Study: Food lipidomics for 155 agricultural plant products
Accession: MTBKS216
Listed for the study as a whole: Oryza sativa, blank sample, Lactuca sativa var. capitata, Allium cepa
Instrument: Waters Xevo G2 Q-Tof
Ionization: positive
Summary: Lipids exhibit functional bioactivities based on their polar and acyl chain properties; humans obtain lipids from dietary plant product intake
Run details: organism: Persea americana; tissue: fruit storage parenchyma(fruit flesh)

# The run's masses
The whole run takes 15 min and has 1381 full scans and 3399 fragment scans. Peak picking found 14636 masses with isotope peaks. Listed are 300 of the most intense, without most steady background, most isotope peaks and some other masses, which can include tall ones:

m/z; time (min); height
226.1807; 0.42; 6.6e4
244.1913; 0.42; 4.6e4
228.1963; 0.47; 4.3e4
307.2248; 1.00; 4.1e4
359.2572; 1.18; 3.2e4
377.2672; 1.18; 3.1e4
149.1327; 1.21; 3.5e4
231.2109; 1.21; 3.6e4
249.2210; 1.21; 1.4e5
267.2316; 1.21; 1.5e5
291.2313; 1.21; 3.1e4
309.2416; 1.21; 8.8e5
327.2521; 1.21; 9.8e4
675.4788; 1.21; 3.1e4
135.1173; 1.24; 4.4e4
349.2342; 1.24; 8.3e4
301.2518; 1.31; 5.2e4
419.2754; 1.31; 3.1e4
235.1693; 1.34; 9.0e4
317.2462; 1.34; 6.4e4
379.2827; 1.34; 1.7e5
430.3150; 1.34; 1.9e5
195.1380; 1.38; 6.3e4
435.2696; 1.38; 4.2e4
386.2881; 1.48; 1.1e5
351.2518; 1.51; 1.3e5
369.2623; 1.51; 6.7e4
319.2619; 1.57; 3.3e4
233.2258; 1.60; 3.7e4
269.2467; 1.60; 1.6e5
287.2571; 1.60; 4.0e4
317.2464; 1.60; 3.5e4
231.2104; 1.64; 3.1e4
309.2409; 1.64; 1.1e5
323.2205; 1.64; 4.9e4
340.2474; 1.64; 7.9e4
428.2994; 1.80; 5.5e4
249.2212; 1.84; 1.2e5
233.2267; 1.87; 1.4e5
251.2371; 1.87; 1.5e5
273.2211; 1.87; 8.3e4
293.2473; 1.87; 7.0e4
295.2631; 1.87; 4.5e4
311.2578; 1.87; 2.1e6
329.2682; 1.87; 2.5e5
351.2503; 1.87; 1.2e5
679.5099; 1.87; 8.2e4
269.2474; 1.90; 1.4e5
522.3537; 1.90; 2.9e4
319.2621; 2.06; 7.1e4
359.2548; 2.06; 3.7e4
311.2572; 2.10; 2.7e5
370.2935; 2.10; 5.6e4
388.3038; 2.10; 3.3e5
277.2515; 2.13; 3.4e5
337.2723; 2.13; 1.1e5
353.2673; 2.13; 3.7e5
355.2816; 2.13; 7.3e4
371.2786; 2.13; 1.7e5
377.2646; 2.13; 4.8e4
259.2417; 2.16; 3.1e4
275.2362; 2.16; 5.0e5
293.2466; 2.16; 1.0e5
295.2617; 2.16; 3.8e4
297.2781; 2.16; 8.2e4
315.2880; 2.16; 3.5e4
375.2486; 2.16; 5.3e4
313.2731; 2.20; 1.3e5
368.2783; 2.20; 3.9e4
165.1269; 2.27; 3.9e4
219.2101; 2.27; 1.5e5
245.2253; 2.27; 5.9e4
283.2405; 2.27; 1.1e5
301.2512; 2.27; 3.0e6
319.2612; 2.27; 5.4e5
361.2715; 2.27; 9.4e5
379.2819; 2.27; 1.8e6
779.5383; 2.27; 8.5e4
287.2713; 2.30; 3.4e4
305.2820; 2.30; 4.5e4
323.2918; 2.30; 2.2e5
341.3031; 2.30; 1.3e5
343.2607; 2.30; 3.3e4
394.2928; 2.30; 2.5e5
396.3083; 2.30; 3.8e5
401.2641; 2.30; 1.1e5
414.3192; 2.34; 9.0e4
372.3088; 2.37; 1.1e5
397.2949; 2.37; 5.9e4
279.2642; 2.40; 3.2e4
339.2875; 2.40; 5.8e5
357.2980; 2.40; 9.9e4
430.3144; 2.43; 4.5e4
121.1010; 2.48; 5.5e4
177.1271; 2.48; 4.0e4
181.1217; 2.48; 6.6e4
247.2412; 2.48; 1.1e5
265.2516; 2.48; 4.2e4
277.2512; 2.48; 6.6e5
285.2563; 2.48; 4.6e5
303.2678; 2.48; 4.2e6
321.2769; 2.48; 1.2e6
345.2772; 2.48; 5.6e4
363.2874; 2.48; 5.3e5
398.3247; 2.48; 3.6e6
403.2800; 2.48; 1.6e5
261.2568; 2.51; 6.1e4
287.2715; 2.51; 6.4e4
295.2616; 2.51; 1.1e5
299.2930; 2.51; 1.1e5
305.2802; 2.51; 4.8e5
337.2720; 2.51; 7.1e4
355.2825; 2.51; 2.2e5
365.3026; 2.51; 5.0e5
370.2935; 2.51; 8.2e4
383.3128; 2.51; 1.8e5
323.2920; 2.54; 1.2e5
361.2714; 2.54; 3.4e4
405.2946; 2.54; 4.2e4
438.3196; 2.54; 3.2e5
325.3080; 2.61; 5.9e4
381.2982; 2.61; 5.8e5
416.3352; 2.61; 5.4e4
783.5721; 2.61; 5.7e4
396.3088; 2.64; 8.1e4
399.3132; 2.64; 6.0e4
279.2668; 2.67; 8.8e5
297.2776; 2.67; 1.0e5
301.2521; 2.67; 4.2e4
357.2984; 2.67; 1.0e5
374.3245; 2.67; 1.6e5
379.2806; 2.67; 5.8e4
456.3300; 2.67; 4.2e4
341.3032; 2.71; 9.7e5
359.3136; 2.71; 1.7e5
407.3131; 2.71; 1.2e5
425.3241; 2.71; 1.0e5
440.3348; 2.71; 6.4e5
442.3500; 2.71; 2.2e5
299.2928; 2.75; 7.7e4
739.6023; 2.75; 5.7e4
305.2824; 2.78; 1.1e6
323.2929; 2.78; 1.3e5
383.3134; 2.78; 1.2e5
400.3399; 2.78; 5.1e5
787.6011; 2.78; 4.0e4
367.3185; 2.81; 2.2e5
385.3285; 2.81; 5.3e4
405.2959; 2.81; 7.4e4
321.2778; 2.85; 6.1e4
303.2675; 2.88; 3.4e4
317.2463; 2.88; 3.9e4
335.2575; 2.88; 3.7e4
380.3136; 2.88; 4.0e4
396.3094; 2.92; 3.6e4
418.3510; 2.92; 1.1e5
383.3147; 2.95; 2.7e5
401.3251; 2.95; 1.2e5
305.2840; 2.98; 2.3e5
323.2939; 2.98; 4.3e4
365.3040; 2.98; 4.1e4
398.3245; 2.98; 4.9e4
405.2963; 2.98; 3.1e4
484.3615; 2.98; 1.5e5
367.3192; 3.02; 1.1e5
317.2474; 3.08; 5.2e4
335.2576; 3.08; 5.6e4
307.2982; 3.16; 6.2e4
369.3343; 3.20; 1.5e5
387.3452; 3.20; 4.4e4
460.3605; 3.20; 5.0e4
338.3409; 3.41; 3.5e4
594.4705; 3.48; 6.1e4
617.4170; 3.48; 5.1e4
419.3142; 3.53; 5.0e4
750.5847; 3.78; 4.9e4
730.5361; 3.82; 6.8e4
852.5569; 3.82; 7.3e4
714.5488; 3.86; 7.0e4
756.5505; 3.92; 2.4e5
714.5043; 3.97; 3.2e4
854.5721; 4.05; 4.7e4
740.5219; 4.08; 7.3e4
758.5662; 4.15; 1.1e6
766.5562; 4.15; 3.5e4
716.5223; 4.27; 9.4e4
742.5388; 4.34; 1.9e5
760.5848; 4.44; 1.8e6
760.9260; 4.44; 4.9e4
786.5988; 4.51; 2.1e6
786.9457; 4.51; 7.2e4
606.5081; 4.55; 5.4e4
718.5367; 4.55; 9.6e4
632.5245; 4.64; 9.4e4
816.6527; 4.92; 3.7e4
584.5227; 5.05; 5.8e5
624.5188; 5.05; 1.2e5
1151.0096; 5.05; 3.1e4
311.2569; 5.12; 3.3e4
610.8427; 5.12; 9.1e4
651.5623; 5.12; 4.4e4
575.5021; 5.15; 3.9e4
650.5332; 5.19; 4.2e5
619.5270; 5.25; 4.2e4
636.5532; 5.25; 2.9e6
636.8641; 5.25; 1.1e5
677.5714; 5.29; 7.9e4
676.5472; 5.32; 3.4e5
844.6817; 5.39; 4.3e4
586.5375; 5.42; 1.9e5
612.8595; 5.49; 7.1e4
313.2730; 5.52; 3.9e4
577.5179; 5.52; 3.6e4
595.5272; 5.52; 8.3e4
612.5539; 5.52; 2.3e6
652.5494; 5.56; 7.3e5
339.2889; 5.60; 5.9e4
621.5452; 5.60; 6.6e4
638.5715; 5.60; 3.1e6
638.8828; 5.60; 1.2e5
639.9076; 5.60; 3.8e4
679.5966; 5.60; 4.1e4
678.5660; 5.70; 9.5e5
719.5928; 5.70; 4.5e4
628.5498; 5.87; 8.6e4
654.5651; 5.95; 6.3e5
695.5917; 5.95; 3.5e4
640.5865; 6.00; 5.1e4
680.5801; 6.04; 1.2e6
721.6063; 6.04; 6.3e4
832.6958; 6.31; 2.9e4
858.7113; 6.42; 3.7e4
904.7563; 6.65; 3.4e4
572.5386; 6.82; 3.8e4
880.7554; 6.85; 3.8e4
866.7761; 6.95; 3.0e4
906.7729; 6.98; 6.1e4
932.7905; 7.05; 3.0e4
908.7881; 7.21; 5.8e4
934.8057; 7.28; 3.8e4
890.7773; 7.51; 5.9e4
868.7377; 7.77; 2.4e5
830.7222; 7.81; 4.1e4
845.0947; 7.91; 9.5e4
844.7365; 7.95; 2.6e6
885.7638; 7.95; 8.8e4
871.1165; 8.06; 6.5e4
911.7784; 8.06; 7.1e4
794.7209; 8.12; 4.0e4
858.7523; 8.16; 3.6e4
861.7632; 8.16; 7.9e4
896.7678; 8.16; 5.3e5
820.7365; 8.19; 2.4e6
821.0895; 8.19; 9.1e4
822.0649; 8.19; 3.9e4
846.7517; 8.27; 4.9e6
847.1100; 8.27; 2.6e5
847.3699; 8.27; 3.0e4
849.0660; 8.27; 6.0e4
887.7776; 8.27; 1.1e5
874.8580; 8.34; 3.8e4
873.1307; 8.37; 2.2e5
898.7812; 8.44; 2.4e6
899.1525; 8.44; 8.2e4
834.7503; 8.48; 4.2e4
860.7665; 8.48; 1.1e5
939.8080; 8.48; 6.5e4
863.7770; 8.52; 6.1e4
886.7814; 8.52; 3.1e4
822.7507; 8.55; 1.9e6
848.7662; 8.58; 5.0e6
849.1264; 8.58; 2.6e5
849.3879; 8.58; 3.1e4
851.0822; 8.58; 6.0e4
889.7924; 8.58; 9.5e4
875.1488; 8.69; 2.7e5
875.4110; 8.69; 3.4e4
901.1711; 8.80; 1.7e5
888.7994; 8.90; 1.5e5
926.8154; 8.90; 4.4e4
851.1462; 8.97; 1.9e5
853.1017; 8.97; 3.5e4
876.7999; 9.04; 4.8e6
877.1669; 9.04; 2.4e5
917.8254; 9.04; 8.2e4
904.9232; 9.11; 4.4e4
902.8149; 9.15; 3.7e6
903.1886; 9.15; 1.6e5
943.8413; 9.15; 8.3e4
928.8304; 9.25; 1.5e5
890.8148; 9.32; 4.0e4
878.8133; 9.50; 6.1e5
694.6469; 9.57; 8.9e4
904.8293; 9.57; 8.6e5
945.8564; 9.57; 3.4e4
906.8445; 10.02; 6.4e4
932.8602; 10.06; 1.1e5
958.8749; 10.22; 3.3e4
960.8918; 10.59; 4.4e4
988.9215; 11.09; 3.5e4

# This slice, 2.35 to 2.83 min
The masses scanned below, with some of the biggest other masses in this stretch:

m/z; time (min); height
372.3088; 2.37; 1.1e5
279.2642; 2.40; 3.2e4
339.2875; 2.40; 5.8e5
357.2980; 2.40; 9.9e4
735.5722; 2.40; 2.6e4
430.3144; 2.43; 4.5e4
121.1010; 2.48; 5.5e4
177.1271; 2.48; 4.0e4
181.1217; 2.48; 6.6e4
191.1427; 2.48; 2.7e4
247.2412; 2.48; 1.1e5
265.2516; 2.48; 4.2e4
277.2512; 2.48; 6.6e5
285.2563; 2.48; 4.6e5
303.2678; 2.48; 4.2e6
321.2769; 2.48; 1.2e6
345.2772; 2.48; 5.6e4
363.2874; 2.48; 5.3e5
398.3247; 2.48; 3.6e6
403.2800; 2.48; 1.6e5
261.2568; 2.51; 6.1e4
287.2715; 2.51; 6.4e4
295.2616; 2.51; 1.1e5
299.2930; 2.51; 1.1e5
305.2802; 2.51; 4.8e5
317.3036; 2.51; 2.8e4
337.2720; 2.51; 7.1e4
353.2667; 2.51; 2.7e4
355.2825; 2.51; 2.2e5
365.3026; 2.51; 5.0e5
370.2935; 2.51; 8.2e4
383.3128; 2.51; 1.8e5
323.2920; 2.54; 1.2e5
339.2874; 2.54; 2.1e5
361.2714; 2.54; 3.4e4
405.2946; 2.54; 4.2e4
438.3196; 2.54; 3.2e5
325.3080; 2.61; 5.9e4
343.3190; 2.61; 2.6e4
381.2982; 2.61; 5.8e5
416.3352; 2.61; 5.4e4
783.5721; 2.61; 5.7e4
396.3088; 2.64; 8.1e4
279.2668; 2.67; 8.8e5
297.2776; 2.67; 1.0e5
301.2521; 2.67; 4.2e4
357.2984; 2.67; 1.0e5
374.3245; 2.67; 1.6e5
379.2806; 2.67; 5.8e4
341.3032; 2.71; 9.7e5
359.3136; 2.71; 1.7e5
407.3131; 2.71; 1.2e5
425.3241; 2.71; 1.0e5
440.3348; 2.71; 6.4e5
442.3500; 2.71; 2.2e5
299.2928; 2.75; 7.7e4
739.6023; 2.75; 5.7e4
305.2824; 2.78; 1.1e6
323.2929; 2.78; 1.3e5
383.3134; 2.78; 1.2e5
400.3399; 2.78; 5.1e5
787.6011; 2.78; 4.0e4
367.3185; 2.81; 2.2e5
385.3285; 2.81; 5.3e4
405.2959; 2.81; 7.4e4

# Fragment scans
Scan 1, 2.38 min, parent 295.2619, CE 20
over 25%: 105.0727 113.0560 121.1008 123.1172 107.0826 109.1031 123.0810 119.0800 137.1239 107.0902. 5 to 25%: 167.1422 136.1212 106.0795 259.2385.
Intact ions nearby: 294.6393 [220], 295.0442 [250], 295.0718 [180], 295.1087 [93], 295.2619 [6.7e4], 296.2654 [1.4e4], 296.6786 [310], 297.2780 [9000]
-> Tentative composition C19H35O2+. Much of the strong signal is not assigned to this ion.

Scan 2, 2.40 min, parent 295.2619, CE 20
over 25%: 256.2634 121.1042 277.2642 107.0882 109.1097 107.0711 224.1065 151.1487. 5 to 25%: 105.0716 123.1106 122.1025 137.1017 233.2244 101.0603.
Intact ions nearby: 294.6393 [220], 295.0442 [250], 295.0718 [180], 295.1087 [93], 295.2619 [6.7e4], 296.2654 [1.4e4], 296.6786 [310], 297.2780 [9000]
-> Tentative composition C19H35O2+. Much of the strong signal is not assigned to this ion.

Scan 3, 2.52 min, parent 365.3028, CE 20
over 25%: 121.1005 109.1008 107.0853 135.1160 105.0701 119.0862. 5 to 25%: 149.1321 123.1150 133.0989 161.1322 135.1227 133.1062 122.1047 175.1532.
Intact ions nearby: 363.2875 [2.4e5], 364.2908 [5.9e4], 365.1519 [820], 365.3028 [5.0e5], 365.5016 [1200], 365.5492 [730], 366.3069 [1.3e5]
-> The ion is C23H41O3+.
Annotated peaks: 161.1322 C12H17+ | 149.1321 C11H17+ | 119.0862 C9H11+ | 109.1008 C8H13+ | 107.0853 C8H11+ | 105.0701 C8H9+

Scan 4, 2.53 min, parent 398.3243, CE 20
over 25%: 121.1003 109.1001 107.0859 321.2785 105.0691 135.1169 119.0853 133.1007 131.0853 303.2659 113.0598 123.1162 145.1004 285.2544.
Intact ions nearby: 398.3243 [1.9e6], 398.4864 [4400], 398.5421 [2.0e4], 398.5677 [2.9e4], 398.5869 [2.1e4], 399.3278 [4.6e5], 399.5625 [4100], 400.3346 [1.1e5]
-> C23H44NO4+; most likely C23H40O4 as [M+NH4]+. No structure assigned.
Annotated peaks: 321.2785 C21H37O2+ | 145.1004 C11H13+ | 133.1007 C10H13+ | 131.0853 C10H11+ | 119.0853 C9H11+ | 113.0598 C6H9O2+ | 107.0859 C8H11+ | 105.0691 C8H9+

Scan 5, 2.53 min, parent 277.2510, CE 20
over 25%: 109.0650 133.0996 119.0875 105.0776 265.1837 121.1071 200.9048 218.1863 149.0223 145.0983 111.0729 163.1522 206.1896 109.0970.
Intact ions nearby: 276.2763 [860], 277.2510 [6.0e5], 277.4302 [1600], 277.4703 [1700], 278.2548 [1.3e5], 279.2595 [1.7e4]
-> Tentative composition C19H33O+. Much of the strong signal is not assigned to this ion.

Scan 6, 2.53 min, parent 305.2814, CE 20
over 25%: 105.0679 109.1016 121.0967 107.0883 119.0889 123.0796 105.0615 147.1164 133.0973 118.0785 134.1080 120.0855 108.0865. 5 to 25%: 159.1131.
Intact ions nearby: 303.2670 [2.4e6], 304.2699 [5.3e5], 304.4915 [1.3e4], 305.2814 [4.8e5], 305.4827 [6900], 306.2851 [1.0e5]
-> Tentative composition C21H37O+. A better scan would help confirm this. Much of the strong signal is not assigned to this ion.

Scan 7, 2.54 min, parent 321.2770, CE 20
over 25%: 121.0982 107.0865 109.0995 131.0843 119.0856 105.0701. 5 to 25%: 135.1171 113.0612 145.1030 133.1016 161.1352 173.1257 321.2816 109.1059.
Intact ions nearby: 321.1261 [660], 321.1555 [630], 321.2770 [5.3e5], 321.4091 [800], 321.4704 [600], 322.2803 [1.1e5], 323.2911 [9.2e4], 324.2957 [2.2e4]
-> Comes out with scan 4, which has this ion among its fragments, so it may be a piece formed before the scan. Going by this scan only: Tentative composition C21H37O2+. Possibly formed in the source.

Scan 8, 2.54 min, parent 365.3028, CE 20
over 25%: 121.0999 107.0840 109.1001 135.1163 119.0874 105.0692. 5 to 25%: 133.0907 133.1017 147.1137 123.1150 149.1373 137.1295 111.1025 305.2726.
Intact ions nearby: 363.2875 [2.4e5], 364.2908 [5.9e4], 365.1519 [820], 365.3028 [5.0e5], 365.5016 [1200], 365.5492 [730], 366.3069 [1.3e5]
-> Tentative composition C23H41O3+. A better scan would help confirm this.

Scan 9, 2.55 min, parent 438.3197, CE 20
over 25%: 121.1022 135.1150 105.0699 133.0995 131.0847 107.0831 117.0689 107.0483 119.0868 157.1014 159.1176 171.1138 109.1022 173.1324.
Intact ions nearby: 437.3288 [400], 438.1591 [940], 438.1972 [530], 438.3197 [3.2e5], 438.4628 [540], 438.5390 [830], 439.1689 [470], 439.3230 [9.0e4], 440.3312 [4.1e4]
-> Tentative composition C25H44NO5+.
Annotated peaks: 173.1324 C13H17+ | 159.1176 C12H15+ | 157.1014 C12H13+ | 131.0847 C10H11+ | 117.0689 C9H9+ | 109.1022 C8H13+ | 107.0483 C7H7O+ | 105.0699 C8H9+

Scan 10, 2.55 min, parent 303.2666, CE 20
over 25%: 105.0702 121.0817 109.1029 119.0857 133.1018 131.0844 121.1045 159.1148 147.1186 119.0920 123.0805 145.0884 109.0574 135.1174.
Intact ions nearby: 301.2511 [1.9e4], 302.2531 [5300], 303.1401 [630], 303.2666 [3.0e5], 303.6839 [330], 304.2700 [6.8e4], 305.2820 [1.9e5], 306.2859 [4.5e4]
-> Tentative composition C21H35O+. Much of the strong signal is not assigned to this ion.

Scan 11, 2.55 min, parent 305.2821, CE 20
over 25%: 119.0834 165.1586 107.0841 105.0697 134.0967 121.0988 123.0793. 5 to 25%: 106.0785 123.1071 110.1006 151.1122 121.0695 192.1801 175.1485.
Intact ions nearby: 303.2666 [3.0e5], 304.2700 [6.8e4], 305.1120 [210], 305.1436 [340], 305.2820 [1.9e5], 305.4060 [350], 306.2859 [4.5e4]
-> Tentative composition C21H37O+. Much of the strong signal is not assigned to this ion.

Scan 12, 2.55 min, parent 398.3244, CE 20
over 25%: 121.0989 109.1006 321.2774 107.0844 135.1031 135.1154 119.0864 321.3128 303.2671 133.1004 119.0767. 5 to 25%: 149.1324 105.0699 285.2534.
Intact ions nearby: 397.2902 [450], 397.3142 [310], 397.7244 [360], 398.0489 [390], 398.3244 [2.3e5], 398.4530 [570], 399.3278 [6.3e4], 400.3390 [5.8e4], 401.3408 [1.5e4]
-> Tentative composition C23H44NO4+. A better scan would help confirm this.

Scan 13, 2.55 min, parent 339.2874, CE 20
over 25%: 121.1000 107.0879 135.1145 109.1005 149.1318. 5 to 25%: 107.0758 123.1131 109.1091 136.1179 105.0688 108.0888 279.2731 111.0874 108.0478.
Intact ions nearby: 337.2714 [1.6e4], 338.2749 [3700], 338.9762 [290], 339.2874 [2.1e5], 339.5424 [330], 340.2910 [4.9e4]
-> Tentative composition C21H39O3+. A better scan would help confirm this. Much of the strong signal is not assigned to this ion.

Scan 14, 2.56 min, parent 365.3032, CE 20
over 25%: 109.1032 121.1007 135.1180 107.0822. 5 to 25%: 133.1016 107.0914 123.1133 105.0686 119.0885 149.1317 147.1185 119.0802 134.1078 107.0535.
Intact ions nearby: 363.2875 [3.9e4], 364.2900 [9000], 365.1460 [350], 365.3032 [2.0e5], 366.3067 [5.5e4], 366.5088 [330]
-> Tentative composition C23H41O3+. A better scan would help confirm this. Much of the strong signal is not assigned to this ion.

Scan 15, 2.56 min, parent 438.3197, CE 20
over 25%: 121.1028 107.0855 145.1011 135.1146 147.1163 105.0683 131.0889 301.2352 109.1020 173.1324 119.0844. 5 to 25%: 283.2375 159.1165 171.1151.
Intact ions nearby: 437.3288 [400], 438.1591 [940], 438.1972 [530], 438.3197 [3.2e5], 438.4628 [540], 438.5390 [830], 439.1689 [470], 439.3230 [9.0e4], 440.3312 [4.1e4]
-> Tentative composition C25H44NO5+. A better scan would help confirm this.

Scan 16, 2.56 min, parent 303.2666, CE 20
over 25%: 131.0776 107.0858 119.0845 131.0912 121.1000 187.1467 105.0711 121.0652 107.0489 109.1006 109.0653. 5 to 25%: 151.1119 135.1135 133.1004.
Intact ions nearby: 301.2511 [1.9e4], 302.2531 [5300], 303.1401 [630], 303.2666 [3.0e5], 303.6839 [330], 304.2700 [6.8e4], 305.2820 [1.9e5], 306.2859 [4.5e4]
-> Appears at about the same time as scan 12, whose fragments include this mass, so it may be a piece formed before the scan. From this scan alone: Tentative composition C21H35O+.

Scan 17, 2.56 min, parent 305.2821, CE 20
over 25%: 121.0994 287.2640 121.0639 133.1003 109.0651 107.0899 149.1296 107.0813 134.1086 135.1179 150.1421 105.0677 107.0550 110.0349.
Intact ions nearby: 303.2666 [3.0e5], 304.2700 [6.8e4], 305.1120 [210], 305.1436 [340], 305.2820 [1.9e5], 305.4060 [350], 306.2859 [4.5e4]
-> Tentative composition C21H37O+. A better scan would help confirm this. Much of the strong signal is not assigned to this ion.

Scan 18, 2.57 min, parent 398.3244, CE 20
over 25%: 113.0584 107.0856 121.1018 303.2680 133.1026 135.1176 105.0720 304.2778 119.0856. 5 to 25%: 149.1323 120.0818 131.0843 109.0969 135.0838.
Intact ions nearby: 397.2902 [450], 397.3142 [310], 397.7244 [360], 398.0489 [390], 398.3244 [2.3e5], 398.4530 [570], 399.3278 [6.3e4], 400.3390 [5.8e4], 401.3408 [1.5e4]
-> Tentative composition C23H44NO4+.

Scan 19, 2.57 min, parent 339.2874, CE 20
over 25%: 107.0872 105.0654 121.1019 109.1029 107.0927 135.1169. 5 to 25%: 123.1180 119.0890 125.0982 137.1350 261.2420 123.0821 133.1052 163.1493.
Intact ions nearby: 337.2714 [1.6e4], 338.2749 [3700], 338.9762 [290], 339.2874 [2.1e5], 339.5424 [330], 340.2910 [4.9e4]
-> Tentative composition C21H39O3+. A better scan would help confirm this. Much of the strong signal is not assigned to this ion.

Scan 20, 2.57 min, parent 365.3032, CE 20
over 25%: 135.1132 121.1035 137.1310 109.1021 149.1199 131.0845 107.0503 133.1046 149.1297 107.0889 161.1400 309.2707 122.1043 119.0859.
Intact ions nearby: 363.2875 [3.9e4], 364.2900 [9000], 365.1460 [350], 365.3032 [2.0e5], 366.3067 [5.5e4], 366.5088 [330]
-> Tentative composition C23H41O3+. Much of the strong signal is not assigned to this ion.

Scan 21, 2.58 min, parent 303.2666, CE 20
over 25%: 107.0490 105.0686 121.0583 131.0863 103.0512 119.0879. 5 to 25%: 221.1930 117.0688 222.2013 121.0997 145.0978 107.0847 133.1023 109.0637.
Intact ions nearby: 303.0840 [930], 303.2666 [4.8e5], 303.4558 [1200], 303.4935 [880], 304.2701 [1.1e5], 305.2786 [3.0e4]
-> Appears at about the same time as scan 12, which has this ion among its fragments, so it may be a piece broken off in the ion source. From this scan alone: Tentative composition C21H35O+.

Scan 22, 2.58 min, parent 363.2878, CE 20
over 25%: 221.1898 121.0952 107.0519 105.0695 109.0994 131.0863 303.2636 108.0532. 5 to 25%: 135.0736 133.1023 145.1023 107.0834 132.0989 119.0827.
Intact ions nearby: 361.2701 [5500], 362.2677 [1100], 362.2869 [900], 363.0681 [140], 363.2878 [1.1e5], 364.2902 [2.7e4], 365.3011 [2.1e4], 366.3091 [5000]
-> Comes out with scan 4, and together they fit one molecule, C23H40O4, as [M+NH4]+ there and [M+H-H2O]+ here. That would make the ion C23H39O3+.

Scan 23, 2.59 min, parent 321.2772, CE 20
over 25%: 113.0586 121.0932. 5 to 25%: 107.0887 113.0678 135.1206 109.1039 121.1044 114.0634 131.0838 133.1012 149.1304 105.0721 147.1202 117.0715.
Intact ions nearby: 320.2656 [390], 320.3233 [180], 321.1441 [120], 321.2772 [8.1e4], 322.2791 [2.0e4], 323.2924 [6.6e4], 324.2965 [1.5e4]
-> Appears at about the same time as scan 4, whose fragments include this mass, so it may be a piece formed before the scan. Going by this scan only: The ion is C21H37O2+. A better scan would help confirm this.

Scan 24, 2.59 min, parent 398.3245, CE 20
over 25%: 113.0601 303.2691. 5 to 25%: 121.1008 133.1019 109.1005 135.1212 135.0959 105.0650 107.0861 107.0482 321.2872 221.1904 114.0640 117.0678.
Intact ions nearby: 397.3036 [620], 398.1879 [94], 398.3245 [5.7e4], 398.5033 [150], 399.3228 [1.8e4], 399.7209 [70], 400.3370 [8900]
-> C23H44NO4+; most likely C23H40O4 as [M+NH4]+. No structure assigned.
Annotated peaks: 303.2691 C21H35O+ | 221.1904 C15H25O+ | 133.1019 C10H13+ | 113.0601 C6H9O2+ | 109.1005 C8H13+ | 107.0861 C8H11+ | 107.0482 C7H7O+

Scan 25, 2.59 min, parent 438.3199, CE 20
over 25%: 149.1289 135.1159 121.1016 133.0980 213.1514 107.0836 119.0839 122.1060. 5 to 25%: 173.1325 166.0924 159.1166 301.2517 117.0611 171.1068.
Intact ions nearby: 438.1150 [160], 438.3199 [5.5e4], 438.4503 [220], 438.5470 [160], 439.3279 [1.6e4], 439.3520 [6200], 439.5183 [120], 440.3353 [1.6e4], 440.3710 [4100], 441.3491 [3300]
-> Tentative composition C25H44NO5+. Much of the strong signal is not assigned to this ion.

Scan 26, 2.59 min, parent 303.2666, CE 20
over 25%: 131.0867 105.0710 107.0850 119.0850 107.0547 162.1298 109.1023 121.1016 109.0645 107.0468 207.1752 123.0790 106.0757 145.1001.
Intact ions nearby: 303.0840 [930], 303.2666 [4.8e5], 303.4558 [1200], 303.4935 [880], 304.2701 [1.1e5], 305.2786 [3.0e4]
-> Appears at about the same time as scan 24, which has this ion among its fragments, so it may be a piece formed before the scan. Without that clue: Tentative composition C21H35O+. Possibly formed in the source.

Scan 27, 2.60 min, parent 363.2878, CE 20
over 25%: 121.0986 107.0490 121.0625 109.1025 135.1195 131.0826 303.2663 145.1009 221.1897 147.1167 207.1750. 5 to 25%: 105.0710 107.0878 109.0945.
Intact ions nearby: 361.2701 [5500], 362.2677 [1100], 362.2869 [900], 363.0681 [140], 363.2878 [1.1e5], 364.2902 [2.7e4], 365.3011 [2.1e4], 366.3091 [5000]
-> Elutes with scan 4, and together they fit one molecule, C23H40O4, as [M+NH4]+ there and [M+H-H2O]+ here. So this ion is probably C23H39O3+.

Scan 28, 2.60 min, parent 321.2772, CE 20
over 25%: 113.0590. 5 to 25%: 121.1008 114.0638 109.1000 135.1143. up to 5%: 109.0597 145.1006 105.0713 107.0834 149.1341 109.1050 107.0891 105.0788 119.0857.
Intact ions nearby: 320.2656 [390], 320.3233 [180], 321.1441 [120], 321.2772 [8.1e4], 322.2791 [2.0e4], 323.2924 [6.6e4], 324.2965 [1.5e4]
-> Comes out with scan 4, which has this ion among its fragments, so it may be a piece formed before the scan. Without that clue: The ion is C21H37O2+. A better scan would help confirm this.
Annotated peaks: 113.0590 C6H9O2+

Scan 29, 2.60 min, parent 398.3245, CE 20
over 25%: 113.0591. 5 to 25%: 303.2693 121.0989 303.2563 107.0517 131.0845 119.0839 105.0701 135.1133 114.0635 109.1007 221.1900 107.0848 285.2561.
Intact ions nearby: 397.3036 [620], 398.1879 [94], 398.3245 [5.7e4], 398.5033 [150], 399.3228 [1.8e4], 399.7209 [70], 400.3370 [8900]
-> C23H44NO4+; most likely C23H40O4 as [M+NH4]+. No structure assigned.
Annotated peaks: 303.2693 C21H35O+ | 303.2563 C20H33NO+• | 285.2561 C21H33+ | 221.1900 C15H25O+ | 131.0845 C10H11+ | 113.0591 C6H9O2+ | 109.1007 C8H13+ | 107.0848 C8H11+ | 105.0701 C8H9+

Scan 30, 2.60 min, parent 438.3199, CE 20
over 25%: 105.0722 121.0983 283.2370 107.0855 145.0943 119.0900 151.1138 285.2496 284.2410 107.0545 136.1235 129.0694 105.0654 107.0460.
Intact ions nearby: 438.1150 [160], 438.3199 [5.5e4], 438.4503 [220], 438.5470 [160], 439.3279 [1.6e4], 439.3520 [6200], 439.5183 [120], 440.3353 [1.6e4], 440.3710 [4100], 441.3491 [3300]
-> Tentative composition C25H44NO5+. Much of the strong signal is not assigned to this ion.

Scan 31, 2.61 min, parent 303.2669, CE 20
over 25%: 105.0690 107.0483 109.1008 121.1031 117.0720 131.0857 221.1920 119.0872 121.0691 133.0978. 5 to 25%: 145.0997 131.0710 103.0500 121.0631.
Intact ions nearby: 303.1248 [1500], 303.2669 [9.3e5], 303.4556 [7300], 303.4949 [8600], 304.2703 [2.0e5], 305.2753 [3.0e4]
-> Appears at about the same time as scan 24, whose fragments include this mass, so it may be a piece formed before the scan. Without that clue: Tentative composition C21H35O+. Possibly formed in the source. Much of the strong signal is not assigned to this ion.

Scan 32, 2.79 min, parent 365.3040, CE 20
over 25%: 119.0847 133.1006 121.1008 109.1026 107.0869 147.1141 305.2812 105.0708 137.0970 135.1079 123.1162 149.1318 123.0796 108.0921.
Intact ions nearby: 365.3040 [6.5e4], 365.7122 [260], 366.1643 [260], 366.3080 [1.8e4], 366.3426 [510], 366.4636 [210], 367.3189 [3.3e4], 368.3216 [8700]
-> Tentative composition C23H41O3+. Another ion of the same compound would help confirm this.
Annotated peaks: 149.1318 C11H17+ | 137.0970 C9H13O+ | 133.1006 C10H13+ | 123.0796 C8H11O+ | 119.0847 C9H11+ | 105.0708 C8H9+

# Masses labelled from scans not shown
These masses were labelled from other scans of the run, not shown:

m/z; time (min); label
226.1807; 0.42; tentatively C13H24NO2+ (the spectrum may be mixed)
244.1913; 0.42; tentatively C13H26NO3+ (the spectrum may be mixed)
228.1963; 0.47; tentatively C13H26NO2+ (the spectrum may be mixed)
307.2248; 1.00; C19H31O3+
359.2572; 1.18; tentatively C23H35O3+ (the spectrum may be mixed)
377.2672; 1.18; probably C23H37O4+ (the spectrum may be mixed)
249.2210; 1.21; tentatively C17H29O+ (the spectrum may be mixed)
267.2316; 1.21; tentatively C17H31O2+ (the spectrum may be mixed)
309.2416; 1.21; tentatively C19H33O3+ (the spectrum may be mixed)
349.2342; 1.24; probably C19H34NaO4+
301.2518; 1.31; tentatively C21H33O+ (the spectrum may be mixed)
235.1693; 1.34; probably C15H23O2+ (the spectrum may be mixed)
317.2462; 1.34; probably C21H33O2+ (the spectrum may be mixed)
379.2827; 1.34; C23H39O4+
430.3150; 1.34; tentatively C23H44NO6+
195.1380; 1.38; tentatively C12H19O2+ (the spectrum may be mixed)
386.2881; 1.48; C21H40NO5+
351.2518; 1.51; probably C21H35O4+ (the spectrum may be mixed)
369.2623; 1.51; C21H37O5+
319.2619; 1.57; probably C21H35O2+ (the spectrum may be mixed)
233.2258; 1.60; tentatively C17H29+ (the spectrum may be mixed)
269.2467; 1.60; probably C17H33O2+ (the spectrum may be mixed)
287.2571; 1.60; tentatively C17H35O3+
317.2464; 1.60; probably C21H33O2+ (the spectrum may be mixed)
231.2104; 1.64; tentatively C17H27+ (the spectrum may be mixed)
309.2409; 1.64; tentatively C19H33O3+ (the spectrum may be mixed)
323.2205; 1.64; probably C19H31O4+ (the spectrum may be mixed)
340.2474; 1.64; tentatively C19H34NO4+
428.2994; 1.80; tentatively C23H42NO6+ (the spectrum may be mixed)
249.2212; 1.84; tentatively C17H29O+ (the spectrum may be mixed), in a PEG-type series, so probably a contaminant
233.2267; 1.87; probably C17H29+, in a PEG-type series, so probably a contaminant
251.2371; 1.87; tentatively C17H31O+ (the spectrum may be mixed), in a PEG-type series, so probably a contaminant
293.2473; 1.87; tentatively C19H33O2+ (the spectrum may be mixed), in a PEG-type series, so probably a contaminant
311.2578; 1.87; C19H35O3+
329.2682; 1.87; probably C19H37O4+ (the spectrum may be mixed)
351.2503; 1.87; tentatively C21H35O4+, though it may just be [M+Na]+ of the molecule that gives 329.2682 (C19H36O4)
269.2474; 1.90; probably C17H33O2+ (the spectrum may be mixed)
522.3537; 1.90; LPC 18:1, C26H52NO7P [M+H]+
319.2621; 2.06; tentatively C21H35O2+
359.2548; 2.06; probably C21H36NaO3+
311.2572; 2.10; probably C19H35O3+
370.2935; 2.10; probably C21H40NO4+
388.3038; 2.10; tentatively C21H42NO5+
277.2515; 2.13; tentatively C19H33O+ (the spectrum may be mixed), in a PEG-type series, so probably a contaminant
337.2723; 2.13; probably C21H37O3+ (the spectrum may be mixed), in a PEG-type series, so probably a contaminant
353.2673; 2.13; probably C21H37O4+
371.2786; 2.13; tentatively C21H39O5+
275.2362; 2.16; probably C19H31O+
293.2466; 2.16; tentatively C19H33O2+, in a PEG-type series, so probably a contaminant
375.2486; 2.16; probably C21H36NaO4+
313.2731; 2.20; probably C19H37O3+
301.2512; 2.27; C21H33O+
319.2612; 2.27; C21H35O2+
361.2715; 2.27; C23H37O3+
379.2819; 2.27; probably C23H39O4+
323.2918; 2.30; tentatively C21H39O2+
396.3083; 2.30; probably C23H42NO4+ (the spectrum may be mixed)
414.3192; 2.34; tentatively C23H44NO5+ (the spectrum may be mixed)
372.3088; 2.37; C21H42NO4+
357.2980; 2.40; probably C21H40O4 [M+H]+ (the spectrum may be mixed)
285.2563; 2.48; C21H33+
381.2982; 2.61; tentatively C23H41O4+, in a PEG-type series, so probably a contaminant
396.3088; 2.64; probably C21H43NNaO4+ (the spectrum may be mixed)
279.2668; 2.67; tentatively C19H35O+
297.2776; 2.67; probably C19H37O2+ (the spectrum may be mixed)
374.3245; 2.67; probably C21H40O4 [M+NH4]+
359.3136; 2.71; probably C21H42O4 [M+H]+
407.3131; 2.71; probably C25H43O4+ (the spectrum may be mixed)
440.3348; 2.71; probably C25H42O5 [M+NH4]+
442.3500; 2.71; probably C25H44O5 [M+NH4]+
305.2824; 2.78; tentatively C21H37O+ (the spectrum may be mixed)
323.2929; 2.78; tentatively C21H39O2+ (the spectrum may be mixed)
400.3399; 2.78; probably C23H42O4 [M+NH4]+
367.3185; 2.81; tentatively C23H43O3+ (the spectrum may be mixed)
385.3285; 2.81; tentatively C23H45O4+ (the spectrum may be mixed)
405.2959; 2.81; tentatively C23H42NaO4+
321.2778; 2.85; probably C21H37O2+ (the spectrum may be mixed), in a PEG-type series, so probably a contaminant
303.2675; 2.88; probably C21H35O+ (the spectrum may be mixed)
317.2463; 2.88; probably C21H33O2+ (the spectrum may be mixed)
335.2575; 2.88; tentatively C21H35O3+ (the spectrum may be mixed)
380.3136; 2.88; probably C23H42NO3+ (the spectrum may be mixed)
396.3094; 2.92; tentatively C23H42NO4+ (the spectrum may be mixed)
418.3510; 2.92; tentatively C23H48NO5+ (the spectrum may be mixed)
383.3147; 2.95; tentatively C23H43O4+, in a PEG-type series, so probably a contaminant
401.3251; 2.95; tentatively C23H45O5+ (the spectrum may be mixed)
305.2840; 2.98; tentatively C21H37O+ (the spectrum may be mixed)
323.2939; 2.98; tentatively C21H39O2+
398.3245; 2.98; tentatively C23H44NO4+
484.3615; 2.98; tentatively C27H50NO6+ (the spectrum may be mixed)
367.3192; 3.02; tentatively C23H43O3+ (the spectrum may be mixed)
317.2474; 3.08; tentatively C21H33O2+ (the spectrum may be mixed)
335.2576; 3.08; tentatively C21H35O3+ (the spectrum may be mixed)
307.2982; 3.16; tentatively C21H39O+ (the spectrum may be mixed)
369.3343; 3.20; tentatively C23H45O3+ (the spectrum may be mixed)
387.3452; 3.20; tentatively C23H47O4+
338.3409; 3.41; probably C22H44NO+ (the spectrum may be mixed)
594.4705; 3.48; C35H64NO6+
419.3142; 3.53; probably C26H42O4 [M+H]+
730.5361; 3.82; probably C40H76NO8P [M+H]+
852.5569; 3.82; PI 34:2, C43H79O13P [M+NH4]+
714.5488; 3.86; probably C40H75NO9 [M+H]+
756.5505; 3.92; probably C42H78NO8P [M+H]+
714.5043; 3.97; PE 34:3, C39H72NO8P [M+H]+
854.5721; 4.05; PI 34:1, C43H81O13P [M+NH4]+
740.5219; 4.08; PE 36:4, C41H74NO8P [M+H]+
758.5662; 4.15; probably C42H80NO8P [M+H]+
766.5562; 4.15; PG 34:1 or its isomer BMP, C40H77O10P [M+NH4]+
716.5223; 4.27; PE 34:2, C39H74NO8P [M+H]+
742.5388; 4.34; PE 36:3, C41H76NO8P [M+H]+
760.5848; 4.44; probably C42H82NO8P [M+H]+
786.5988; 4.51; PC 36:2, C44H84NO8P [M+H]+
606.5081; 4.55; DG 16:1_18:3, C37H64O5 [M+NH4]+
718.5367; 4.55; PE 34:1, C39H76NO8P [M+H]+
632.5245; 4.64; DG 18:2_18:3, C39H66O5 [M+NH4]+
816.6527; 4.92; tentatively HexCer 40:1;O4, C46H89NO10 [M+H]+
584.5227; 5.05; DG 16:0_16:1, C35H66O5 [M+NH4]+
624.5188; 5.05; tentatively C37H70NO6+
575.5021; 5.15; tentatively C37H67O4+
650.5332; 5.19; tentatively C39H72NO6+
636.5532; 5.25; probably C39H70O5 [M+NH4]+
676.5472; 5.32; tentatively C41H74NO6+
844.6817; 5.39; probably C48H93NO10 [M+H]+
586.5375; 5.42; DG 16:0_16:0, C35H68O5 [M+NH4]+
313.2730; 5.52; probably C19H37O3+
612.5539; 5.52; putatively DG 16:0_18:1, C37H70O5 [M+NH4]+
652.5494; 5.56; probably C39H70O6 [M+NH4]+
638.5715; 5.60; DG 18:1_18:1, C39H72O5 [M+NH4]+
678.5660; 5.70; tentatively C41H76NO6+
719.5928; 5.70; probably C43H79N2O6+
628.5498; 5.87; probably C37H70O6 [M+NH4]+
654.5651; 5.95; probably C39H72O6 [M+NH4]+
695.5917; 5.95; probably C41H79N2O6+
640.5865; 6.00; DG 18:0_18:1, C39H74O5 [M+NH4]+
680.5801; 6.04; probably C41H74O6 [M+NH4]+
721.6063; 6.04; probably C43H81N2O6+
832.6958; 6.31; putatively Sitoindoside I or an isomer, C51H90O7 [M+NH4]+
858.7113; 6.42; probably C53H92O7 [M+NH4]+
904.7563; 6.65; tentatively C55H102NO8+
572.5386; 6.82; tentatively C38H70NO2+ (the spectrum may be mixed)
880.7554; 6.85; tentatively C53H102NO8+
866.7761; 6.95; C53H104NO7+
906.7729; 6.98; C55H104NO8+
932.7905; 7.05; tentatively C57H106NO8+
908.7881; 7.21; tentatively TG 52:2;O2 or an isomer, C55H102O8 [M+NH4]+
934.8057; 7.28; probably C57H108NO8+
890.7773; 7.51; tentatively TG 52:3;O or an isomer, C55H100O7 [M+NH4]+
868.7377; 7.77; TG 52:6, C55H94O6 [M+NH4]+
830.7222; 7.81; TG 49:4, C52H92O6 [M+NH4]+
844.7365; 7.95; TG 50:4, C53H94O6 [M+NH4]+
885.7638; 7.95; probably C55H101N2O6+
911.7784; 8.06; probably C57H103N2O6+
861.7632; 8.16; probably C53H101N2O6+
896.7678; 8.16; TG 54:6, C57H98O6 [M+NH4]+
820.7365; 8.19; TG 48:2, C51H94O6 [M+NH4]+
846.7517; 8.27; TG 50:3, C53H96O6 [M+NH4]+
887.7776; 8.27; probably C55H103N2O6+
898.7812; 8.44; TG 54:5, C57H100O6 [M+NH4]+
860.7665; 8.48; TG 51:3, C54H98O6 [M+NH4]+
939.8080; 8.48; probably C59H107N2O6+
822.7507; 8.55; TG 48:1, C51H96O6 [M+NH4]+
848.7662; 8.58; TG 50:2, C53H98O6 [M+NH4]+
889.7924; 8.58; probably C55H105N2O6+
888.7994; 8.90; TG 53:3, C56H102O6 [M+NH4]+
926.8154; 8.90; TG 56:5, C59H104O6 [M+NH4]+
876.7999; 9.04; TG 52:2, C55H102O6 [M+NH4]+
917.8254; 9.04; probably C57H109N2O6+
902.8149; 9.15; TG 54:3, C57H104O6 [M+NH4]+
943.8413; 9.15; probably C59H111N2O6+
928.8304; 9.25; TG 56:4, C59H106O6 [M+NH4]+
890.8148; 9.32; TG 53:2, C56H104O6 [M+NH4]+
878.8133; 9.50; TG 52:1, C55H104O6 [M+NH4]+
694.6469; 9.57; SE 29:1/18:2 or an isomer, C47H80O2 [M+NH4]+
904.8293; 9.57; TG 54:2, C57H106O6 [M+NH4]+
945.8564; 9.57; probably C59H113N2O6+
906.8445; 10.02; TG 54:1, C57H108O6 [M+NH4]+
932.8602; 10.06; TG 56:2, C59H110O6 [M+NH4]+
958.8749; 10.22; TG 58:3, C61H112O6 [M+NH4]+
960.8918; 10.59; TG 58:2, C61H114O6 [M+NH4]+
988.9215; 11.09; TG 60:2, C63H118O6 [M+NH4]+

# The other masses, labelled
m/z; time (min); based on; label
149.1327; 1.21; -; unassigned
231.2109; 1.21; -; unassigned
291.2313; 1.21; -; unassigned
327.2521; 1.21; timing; probably [M+H]+ of the molecule that gives 349.2342 (C19H34O4)
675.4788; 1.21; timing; probably [2M+Na]+ of the molecule that gives 349.2342 (C19H34O4)
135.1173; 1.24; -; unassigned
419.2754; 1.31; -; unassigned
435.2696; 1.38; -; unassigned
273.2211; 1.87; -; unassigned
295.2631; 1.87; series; probably an ethoxylated polymer, one of a series with steps of C2H4O
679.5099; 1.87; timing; probably [2M+Na]+ of the molecule that gives 329.2682 (C19H36O4)
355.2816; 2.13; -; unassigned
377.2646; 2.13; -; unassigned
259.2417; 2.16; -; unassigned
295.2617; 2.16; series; probably an ethoxylated polymer, one of a series with steps of C2H4O
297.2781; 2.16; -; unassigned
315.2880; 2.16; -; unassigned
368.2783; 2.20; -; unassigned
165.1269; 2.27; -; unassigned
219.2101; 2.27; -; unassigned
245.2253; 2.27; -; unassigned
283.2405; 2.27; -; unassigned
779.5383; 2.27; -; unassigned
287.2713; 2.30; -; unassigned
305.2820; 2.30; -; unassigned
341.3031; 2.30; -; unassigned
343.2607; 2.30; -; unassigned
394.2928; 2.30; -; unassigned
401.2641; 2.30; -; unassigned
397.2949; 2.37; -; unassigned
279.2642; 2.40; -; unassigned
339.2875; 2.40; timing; probably [M+H-H2O]+ of the molecule that gives 357.2980 (C21H40O4)
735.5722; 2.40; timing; probably [2M+Na]+ of the molecule that gives 357.2980 (C21H40O4)
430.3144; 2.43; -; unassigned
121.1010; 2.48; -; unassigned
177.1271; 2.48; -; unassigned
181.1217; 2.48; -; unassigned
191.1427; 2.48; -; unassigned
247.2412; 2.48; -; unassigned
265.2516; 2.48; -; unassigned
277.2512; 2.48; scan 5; tentatively C19H33O+ (the spectrum may be mixed), in a PEG-type series, so probably a contaminant
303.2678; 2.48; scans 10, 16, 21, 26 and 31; tentatively C21H35O+ (the spectrum may be mixed)
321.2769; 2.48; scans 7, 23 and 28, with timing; C21H37O2+, probably an in-source fragment of the molecule that gives 398.3247 (C23H40O4)
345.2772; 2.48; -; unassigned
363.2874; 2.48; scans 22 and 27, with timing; probably [M+H-H2O]+ of the molecule that gives 398.3247 (C23H40O4)
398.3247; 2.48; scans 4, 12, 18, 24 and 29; probably C23H40O4 [M+NH4]+
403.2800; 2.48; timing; probably [M+Na]+ of the molecule that gives 398.3247 (C23H40O4)
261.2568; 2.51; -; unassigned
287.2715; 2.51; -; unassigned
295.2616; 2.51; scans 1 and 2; tentatively C19H35O2+ (the spectrum may be mixed), in a PEG-type series, so probably a contaminant
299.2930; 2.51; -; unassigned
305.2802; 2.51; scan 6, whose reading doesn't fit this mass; unassigned
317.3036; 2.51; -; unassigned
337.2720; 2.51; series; probably an ethoxylated polymer, one of a series with steps of C2H4O
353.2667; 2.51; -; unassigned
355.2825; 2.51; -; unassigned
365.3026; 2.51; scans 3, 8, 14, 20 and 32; C23H41O3+, in a PEG-type series, so probably a contaminant
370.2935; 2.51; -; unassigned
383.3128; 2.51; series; probably an ethoxylated polymer, one of a series with steps of C2H4O
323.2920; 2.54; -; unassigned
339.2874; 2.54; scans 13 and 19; tentatively C21H39O3+ (the spectrum may be mixed)
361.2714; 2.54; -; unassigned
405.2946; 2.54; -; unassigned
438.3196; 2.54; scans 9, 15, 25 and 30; tentatively C25H44NO5+
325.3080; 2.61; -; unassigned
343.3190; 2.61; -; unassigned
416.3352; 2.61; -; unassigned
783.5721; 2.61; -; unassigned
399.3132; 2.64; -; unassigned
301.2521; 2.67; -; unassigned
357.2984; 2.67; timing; probably [M+H]+ of the molecule that gives 374.3245 (C21H40O4)
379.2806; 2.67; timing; probably [M+Na]+ of the molecule that gives 374.3245 (C21H40O4)
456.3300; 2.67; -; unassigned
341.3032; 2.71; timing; probably [M+H-H2O]+ of the molecule that gives 359.3136 (C21H42O4)
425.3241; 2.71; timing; probably [M+H]+ of the molecule that gives 442.3500 (C25H44O5)
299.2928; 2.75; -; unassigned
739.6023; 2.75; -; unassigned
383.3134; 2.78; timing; probably [M+H]+ of the molecule that gives 400.3399 (C23H42O4)
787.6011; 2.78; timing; probably [2M+Na]+ of the molecule that gives 400.3399 (C23H42O4)
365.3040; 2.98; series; probably an ethoxylated polymer, one of a series with steps of C2H4O
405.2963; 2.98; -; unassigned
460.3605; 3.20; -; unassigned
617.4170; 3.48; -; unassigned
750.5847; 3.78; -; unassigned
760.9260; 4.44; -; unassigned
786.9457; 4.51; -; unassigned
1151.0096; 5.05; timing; probably [2M+NH4]+ of the molecule that gives 584.5227 (DG 16:0_16:1)
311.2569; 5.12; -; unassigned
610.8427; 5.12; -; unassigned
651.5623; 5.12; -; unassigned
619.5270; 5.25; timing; probably [M+H]+ of the molecule that gives 636.5532 (C39H70O5)
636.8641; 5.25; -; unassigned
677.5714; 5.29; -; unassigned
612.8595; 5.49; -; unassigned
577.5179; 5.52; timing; probably [M+H-H2O]+ of the molecule that gives 612.5539 (putatively DG 16:0_18:1)
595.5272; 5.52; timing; probably [M+H]+ of the molecule that gives 612.5539 (putatively DG 16:0_18:1)
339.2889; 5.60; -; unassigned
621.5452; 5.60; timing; probably [M+H]+ of the molecule that gives 638.5715 (DG 18:1_18:1)
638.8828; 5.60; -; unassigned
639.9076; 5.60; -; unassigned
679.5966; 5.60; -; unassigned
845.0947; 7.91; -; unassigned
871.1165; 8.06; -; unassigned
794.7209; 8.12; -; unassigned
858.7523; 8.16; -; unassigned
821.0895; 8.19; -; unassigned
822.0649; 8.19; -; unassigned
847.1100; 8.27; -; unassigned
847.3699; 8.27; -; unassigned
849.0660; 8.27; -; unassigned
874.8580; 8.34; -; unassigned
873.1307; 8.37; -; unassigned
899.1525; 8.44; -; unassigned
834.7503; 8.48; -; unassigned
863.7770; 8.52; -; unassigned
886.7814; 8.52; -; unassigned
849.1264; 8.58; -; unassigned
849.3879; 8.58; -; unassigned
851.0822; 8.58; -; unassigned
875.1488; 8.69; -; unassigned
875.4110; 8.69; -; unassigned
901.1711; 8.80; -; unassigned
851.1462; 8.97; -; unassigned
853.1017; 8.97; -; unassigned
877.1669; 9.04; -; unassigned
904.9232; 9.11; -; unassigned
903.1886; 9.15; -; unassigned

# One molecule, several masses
- At 1.24 min, 3 masses probably come from one molecule, C19H34O4: 349.2342 [M+Na]+, 327.2521 [M+H]+ and 675.4788 [2M+Na]+.
- At 1.87 min, 2 masses probably come from one molecule, C19H36O4: 329.2682 [M+H]+ and 679.5099 [2M+Na]+.
- At 2.40 min, 3 masses probably come from one molecule, C21H40O4: 357.2980 [M+H]+, 339.2875 [M+H-H2O]+ and 735.5722 [2M+Na]+.
- At 2.48 min, 4 masses probably come from one molecule, C23H40O4: 398.3247 [M+NH4]+, 403.2800 [M+Na]+, 363.2874 [M+H-H2O]+ and 321.2769 fragment.
- At 2.67 min, 3 masses probably come from one molecule, C21H40O4: 374.3245 [M+NH4]+, 357.2984 [M+H]+ and 379.2806 [M+Na]+.
- At 2.71 min, 2 masses probably come from one molecule, C25H44O5: 442.3500 [M+NH4]+ and 425.3241 [M+H]+.
- At 2.71 min, 2 masses probably come from one molecule, C21H42O4: 359.3136 [M+H]+ and 341.3032 [M+H-H2O]+.
- At 2.78 min, 3 masses probably come from one molecule, C23H42O4: 400.3399 [M+NH4]+, 383.3134 [M+H]+ and 787.6011 [2M+Na]+.
- At 5.05 min, 2 masses probably come from one molecule, DG 16:0_16:1 (C35H66O5): 584.5227 [M+NH4]+ and 1151.0096 [2M+NH4]+.
- At 5.25 min, 2 masses probably come from one molecule, C39H70O5: 636.5532 [M+NH4]+ and 619.5270 [M+H]+.
- At 5.52 min, 3 masses probably come from one molecule, putatively DG 16:0_18:1 (C37H70O5): 612.5539 [M+NH4]+, 595.5272 [M+H]+ and 577.5179 [M+H-H2O]+.
- At 5.60 min, 2 masses probably come from one molecule, DG 18:1_18:1 (C39H72O5): 638.5715 [M+NH4]+ and 621.5452 [M+H]+.